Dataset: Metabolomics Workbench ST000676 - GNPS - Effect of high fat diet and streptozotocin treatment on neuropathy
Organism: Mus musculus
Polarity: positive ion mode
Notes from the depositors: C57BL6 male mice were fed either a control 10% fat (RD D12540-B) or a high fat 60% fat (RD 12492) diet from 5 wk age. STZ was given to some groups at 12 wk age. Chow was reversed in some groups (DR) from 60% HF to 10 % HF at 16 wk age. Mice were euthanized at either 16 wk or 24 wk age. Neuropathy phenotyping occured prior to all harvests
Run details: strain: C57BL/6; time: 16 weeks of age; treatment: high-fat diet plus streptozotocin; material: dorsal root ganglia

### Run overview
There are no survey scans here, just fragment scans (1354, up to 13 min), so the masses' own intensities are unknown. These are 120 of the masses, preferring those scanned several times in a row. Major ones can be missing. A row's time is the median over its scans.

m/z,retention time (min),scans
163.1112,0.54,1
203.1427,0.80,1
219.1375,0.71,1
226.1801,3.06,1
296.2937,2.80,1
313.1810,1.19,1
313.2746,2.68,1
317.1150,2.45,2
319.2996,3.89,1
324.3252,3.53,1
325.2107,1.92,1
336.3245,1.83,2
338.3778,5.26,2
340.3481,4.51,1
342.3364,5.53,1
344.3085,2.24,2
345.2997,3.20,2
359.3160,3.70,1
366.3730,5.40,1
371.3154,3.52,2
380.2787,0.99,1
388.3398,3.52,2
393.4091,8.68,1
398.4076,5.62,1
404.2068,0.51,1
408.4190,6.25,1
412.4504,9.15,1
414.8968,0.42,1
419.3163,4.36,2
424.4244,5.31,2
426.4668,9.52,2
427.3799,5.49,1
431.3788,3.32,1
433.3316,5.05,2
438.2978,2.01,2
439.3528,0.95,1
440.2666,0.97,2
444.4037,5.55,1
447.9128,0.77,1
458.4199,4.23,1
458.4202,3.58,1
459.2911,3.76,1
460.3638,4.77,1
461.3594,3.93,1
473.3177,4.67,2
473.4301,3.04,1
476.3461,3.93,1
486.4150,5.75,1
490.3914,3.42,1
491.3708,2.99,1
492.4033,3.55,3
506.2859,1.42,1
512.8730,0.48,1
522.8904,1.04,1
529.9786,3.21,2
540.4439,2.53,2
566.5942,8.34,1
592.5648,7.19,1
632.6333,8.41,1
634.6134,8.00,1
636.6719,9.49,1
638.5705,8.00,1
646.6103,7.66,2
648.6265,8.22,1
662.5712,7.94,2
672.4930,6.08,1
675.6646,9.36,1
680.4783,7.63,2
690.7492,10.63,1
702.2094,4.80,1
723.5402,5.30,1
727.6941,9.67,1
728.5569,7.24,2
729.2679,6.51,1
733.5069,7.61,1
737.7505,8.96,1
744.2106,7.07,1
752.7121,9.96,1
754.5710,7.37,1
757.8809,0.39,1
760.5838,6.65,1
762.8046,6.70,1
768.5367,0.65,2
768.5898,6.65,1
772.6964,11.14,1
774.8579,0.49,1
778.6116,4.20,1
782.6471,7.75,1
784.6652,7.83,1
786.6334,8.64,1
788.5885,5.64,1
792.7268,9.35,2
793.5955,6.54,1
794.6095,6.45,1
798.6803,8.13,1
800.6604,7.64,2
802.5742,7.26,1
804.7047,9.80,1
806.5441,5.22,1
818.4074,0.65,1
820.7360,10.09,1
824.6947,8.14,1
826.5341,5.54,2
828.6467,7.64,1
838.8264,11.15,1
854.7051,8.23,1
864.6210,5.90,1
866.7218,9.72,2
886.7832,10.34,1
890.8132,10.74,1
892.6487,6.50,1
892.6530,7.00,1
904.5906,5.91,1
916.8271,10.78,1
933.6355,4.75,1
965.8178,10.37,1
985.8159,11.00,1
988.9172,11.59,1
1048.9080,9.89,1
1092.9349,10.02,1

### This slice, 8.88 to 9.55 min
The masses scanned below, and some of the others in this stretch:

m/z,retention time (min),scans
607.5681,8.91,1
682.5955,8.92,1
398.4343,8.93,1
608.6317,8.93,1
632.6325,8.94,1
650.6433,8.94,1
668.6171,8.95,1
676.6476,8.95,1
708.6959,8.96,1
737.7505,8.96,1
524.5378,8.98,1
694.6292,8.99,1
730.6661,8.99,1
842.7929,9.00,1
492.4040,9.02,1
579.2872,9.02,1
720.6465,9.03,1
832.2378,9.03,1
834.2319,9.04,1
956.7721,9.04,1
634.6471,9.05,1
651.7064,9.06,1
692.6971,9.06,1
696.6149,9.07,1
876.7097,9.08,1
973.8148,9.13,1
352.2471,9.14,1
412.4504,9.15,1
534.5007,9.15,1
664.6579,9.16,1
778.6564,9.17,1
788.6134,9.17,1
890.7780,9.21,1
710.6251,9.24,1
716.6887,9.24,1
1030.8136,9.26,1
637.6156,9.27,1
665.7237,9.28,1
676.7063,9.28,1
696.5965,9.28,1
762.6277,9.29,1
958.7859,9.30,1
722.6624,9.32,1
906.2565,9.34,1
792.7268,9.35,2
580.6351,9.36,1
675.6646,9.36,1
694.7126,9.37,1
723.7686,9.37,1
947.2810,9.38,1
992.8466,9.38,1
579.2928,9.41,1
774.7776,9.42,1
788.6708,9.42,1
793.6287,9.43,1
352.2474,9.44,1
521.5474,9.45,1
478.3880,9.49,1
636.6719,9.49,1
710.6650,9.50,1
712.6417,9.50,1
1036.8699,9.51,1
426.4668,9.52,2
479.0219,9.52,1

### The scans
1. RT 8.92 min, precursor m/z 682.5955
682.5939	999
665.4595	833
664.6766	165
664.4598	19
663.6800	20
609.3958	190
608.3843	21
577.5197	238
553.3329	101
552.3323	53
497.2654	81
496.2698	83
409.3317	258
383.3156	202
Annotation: Ion formula C41H80NO6+; adduct and structure open.

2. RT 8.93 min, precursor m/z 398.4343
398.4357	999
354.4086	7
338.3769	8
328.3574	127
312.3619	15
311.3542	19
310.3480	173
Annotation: Ion formula C26H56NO+; adduct and structure open. A better scan would help confirm this. Confidence 0.95.
Assigned peaks:
398.4357: C26H56NO+ precursor
338.3769: C23H48N+
328.3574: C21H46NO+
312.3619: C21H46N+
310.3480: C21H44N+

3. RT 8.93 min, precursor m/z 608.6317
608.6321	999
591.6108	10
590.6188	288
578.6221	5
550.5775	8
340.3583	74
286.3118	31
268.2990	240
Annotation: C40H82NO2+; most likely C40H81NO2 as [M+H]+. No structure assigned. Confidence 1.00. Likely class: Fatty Acyls.
Assigned peaks:
608.6321: C40H82NO2+ precursor
340.3583: C22H46NO+
286.3118: C18H40NO+
268.2990: C18H38N+

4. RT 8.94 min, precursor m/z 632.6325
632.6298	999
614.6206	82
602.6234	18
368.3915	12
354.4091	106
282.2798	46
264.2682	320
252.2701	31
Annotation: Ion formula C42H82NO2+; adduct and structure open. Confidence 1.00.
Assigned peaks:
632.6298: C42H82NO2+ precursor
614.6206: C42H80NO+
602.6234: C41H80NO+
354.4091: C24H52N+
282.2798: C18H36NO+
264.2682: C18H34N+
252.2701: C17H34N+

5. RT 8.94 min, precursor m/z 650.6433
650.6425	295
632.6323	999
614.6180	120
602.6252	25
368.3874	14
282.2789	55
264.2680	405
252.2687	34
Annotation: Cer 18:1;O2/24:0, C42H83NO3, [M+H]+; ceramide by its class-specific fragments. Double-bond positions are not determined.
Assigned peaks:
650.6425: C42H84NO3+ precursor
632.6323: C42H82NO2+
282.2789: C18H36NO+
264.2680: C18H34N+

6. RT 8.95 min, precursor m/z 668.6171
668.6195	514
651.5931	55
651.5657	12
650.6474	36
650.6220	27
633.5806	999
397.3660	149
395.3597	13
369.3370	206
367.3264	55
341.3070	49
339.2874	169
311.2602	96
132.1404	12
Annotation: diacylglycerol; DG 38:1; C41H78O5; [M+NH4]+.
Assigned peaks:
668.6195: C41H82NO5+ precursor
651.5931: C41H79O5+
633.5806: C41H77O4+
397.3660: C25H49O3+
369.3370: C23H45O3+
341.3070: C21H41O3+
339.2874: C21H39O3+
311.2602: C19H35O3+

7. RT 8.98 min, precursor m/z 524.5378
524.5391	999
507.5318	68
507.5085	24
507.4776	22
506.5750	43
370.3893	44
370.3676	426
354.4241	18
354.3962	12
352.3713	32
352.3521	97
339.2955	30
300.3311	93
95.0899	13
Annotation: Formula candidates: C34H70NO2+, score 0.38.

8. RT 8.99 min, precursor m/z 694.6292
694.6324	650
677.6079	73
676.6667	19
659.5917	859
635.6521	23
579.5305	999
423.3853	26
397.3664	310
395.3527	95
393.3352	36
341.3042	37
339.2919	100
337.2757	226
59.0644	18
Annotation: Lipid: DG 40:2 (C43H80O5, [M+NH4]+). Sum composition; the individual chains are not resolved.
Assigned peaks:
694.6324: C43H84NO5+ precursor
677.6079: C43H81O5+
397.3664: C25H49O3+
395.3527: C25H47O3+
337.2757: C21H37O3+

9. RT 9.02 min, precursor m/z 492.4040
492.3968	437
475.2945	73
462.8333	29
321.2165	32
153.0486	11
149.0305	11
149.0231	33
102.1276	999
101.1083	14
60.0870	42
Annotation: Tentative composition C30H54NO4+. Confidence 0.81.

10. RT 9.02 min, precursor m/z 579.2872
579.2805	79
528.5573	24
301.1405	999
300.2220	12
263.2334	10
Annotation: Tentative composition C32H44NaO8+. A better scan would help confirm this. Confidence 0.81.
Assigned peaks:
301.1405: C16H22NaO4+

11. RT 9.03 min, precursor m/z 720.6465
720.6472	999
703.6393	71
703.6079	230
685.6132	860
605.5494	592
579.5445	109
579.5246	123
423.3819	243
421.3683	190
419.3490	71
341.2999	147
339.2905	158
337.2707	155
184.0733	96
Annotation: Ion formula C45H86NO5+; adduct and structure open. Confidence 0.99. Likely class: Glycerolipids.
Assigned peaks:
720.6472: C45H86NO5+ precursor
685.6132: C45H81O4+
605.5494: C39H73O4+
423.3819: C27H51O3+
421.3683: C27H49O3+
339.2905: C21H39O3+

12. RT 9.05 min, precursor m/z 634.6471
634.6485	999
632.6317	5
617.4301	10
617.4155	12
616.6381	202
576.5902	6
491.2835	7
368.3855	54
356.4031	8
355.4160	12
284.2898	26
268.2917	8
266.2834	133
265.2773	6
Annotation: Tentative composition C42H84NO2+. This ion alone may not settle the call. Confidence 0.81.
Assigned peaks:
634.6485: C42H84NO2+ precursor
616.6381: C42H82NO+
266.2834: C18H36N+

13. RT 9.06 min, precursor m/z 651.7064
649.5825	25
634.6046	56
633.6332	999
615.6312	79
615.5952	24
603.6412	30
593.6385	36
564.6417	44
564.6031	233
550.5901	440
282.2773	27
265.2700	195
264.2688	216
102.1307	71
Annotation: Likely inorganic or metal-containing ion. A better scan would help confirm this. Confidence 0.78.

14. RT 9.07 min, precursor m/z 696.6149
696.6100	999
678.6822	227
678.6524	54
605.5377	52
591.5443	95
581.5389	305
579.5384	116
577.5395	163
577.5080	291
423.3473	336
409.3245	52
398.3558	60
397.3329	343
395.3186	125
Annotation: Tentative composition C42H82NO6+. Confidence 0.61.
Assigned peaks:
696.6100: C42H82NO6+ precursor
605.5377: C38H71NO4+•
577.5080: C36H67NO4+•
423.3473: C26H47O4+
397.3329: C24H45O4+
395.3186: C24H43O4+

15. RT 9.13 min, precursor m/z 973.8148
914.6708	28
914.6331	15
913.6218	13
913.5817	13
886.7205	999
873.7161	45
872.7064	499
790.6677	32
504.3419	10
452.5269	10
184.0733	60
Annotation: Tentative composition C59H109N2O8+. This ion alone may not settle the call. Confidence 0.52.
Assigned peaks:
886.7205: C54H96NO8+
873.7161: C54H97O8+
872.7064: C54H96O8+•

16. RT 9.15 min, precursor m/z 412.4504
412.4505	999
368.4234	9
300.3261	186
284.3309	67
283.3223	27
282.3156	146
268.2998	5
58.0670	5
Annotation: C27H58NO+; most likely C27H58NO as [M]+. No structure assigned. Confidence 0.92. Likely class: Organonitrogen compounds.
Assigned peaks:
412.4505: C27H58NO+ precursor
368.4234: C25H54N+
300.3261: C19H42NO+
284.3309: C19H42N+
282.3156: C19H40N+

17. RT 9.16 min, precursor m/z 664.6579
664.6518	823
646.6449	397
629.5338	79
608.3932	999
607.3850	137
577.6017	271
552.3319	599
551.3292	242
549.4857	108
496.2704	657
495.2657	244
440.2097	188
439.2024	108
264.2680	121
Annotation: Ion formula C43H86NO3+; adduct and structure open.

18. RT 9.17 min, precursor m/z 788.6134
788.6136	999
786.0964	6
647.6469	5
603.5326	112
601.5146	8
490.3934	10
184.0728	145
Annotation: phosphatidylcholine; PC 36:1; C44H86NO8P; [M+H]+. Only the total of carbons and double bonds is known.
Assigned peaks:
788.6136: C44H87NO8P+ precursor
603.5326: C39H71O4+
184.0728: C5H15NO4P+

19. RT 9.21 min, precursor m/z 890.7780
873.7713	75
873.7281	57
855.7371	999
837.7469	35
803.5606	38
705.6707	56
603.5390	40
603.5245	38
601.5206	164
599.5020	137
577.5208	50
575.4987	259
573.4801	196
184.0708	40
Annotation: Ion formula C55H104NO7+; adduct and structure open. A better scan would help confirm this.

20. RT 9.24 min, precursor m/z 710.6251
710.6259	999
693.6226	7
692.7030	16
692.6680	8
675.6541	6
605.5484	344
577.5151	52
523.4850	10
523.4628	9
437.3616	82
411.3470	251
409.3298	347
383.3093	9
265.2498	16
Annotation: triacylglycerol; TG 40:1; C43H80O6; [M+NH4]+.
Assigned peaks:
710.6259: C43H84NO6+ precursor
605.5484: C39H73O4+
437.3616: C27H49O4+
411.3470: C25H47O4+
409.3298: C25H45O4+

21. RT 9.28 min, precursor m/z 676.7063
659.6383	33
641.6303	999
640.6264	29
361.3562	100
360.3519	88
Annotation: Likely inorganic or metal-containing ion. Confidence 0.80.

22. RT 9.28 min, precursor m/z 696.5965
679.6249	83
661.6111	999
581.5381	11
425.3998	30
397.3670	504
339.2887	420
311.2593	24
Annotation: Tentative composition C45H78NO4+. A better scan would help confirm this.

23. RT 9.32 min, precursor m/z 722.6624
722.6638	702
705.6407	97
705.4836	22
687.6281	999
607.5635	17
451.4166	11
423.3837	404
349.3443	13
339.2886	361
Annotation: Level 3: DG 18:1_24:1 | C45H84O5 | [M+NH4]+.
Assigned peaks:
722.6638: C45H88NO5+ precursor
705.6407: C45H85O5+
687.6281: C45H83O4+
423.3837: C27H51O3+
339.2886: C21H39O3+

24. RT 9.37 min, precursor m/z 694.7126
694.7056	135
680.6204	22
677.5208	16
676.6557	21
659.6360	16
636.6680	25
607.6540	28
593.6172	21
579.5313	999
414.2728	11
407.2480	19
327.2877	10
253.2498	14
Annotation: Likely inorganic or metal-containing ion. Confidence 0.80.

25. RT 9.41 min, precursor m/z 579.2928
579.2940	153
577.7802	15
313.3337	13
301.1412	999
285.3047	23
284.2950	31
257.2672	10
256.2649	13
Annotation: Tentative composition C32H44NaO8+. A better scan would help confirm this. Confidence 0.87.
Assigned peaks:
579.2940: C32H44NaO8+ precursor
301.1412: C16H22NaO4+

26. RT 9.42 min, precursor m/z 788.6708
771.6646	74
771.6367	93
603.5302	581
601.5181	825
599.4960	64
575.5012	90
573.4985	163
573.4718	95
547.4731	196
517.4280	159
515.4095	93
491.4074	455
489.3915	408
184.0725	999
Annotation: Lipid: TG 46:4 (C49H86O6, [M+NH4]+).
Assigned peaks:
601.5181: C39H69O4+
575.5012: C37H67O4+
547.4731: C35H63O4+
517.4280: C33H57O4+
515.4095: C33H55O4+
491.4074: C31H55O4+
489.3915: C31H53O4+

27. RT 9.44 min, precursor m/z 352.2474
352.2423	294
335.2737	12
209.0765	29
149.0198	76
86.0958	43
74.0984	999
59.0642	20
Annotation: Ion formula C20H34NO4+; adduct and structure open. A better scan would help confirm this.

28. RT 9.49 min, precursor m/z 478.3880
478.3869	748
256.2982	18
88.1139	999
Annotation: Tentative composition C29H52NO4+. A better scan would help confirm this.

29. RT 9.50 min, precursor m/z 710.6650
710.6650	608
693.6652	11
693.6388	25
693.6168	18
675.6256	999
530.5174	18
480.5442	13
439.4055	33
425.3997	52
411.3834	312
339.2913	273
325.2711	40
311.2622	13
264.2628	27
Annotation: diacylglycerol; DG 18:1_23:0; C44H84O5; [M+NH4]+. Chain lengths come from the fragments; sn-positions and double-bond positions are open.
Assigned peaks:
710.6650: C44H88NO5+ precursor
675.6256: C44H83O4+
425.3997: C27H53O3+
411.3834: C26H51O3+
339.2913: C21H39O3+

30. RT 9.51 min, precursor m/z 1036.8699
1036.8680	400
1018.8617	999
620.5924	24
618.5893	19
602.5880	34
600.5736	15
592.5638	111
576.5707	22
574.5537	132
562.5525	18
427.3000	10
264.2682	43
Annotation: C62H118NO10+; most likely C62H117NO10 as [M+H]+. No structure assigned. Confidence 0.98. Likely class: Sphingolipids.
Assigned peaks:
1036.8680: C62H118NO10+ precursor
1018.8617: C62H116NO9+
592.5638: C38H74NO3+
574.5537: C38H72NO2+
264.2682: C18H34N+

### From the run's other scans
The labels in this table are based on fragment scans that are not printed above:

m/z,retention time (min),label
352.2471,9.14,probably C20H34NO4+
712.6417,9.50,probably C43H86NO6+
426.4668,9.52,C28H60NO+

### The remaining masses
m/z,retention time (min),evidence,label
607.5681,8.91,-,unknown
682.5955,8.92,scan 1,probably C41H80NO6+
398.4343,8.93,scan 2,probably C26H56NO+
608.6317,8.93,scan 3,probably C40H81NO2 [M+H]+
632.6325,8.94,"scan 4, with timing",probably [M+H-H2O]+ of the molecule that gives 650.6433 (Cer 18:1;O2/24:0)
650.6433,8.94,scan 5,"Cer 18:1;O2/24:0, C42H83NO3 [M+H]+"
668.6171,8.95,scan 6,"DG 38:1, C41H78O5 [M+NH4]+"
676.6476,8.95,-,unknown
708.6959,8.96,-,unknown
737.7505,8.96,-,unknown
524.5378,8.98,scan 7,unknown
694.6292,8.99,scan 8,"DG 40:2, C43H80O5 [M+NH4]+"
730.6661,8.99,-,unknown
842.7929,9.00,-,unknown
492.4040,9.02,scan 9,tentatively C30H54NO4+
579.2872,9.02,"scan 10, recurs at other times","tentatively C32H44NaO8+ (perhaps background, or a peak's tail)"
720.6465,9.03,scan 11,C45H86NO5+
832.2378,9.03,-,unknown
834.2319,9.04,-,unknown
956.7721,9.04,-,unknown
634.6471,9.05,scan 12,tentatively C42H84NO2+
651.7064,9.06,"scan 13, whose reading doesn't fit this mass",unknown
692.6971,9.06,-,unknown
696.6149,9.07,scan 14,tentatively C42H82NO6+
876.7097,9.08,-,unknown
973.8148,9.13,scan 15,tentatively C59H109N2O8+
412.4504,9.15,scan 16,probably C27H58NO [M]+
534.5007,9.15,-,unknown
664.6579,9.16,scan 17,probably C43H86NO3+
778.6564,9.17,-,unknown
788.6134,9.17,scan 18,"PC 36:1, C44H86NO8P [M+H]+"
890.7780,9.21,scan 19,probably C55H104NO7+
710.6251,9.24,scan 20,"TG 40:1, C43H80O6 [M+NH4]+"
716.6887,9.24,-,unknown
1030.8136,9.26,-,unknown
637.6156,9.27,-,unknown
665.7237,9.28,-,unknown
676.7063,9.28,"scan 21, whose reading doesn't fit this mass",unknown
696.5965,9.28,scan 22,tentatively C45H78NO4+
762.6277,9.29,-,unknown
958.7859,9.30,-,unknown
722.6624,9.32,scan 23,"DG 18:1_24:1, C45H84O5 [M+NH4]+"
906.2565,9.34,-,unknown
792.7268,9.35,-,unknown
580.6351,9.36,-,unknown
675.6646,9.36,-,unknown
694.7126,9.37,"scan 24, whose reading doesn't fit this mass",unknown
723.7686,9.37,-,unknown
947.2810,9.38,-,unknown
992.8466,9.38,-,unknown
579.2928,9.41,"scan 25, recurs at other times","tentatively C32H44NaO8+ (perhaps background, or a peak's tail)"
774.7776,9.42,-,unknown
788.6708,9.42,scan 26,"TG 46:4, C49H86O6 [M+NH4]+"
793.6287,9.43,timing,probably [M+Na]+ of the molecule that gives 788.6708 (TG 46:4)
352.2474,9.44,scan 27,probably C20H34NO4+
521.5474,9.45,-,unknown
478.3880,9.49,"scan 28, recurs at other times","tentatively C29H52NO4+ (perhaps background, or a peak's tail)"
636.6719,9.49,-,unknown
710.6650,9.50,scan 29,"DG 18:1_23:0, C44H84O5 [M+NH4]+"
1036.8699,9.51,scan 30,probably C62H117NO10 [M+H]+
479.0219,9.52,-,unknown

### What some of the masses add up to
- At 8.94 min, 2 masses probably come from one molecule, Cer 18:1;O2/24:0 (C42H83NO3): 650.6433 [M+H]+ and 632.6325 [M+H-H2O]+.
- At 9.42 min, 2 masses probably come from one molecule, TG 46:4 (C49H86O6): 788.6708 [M+NH4]+ and 793.6287 [M+Na]+.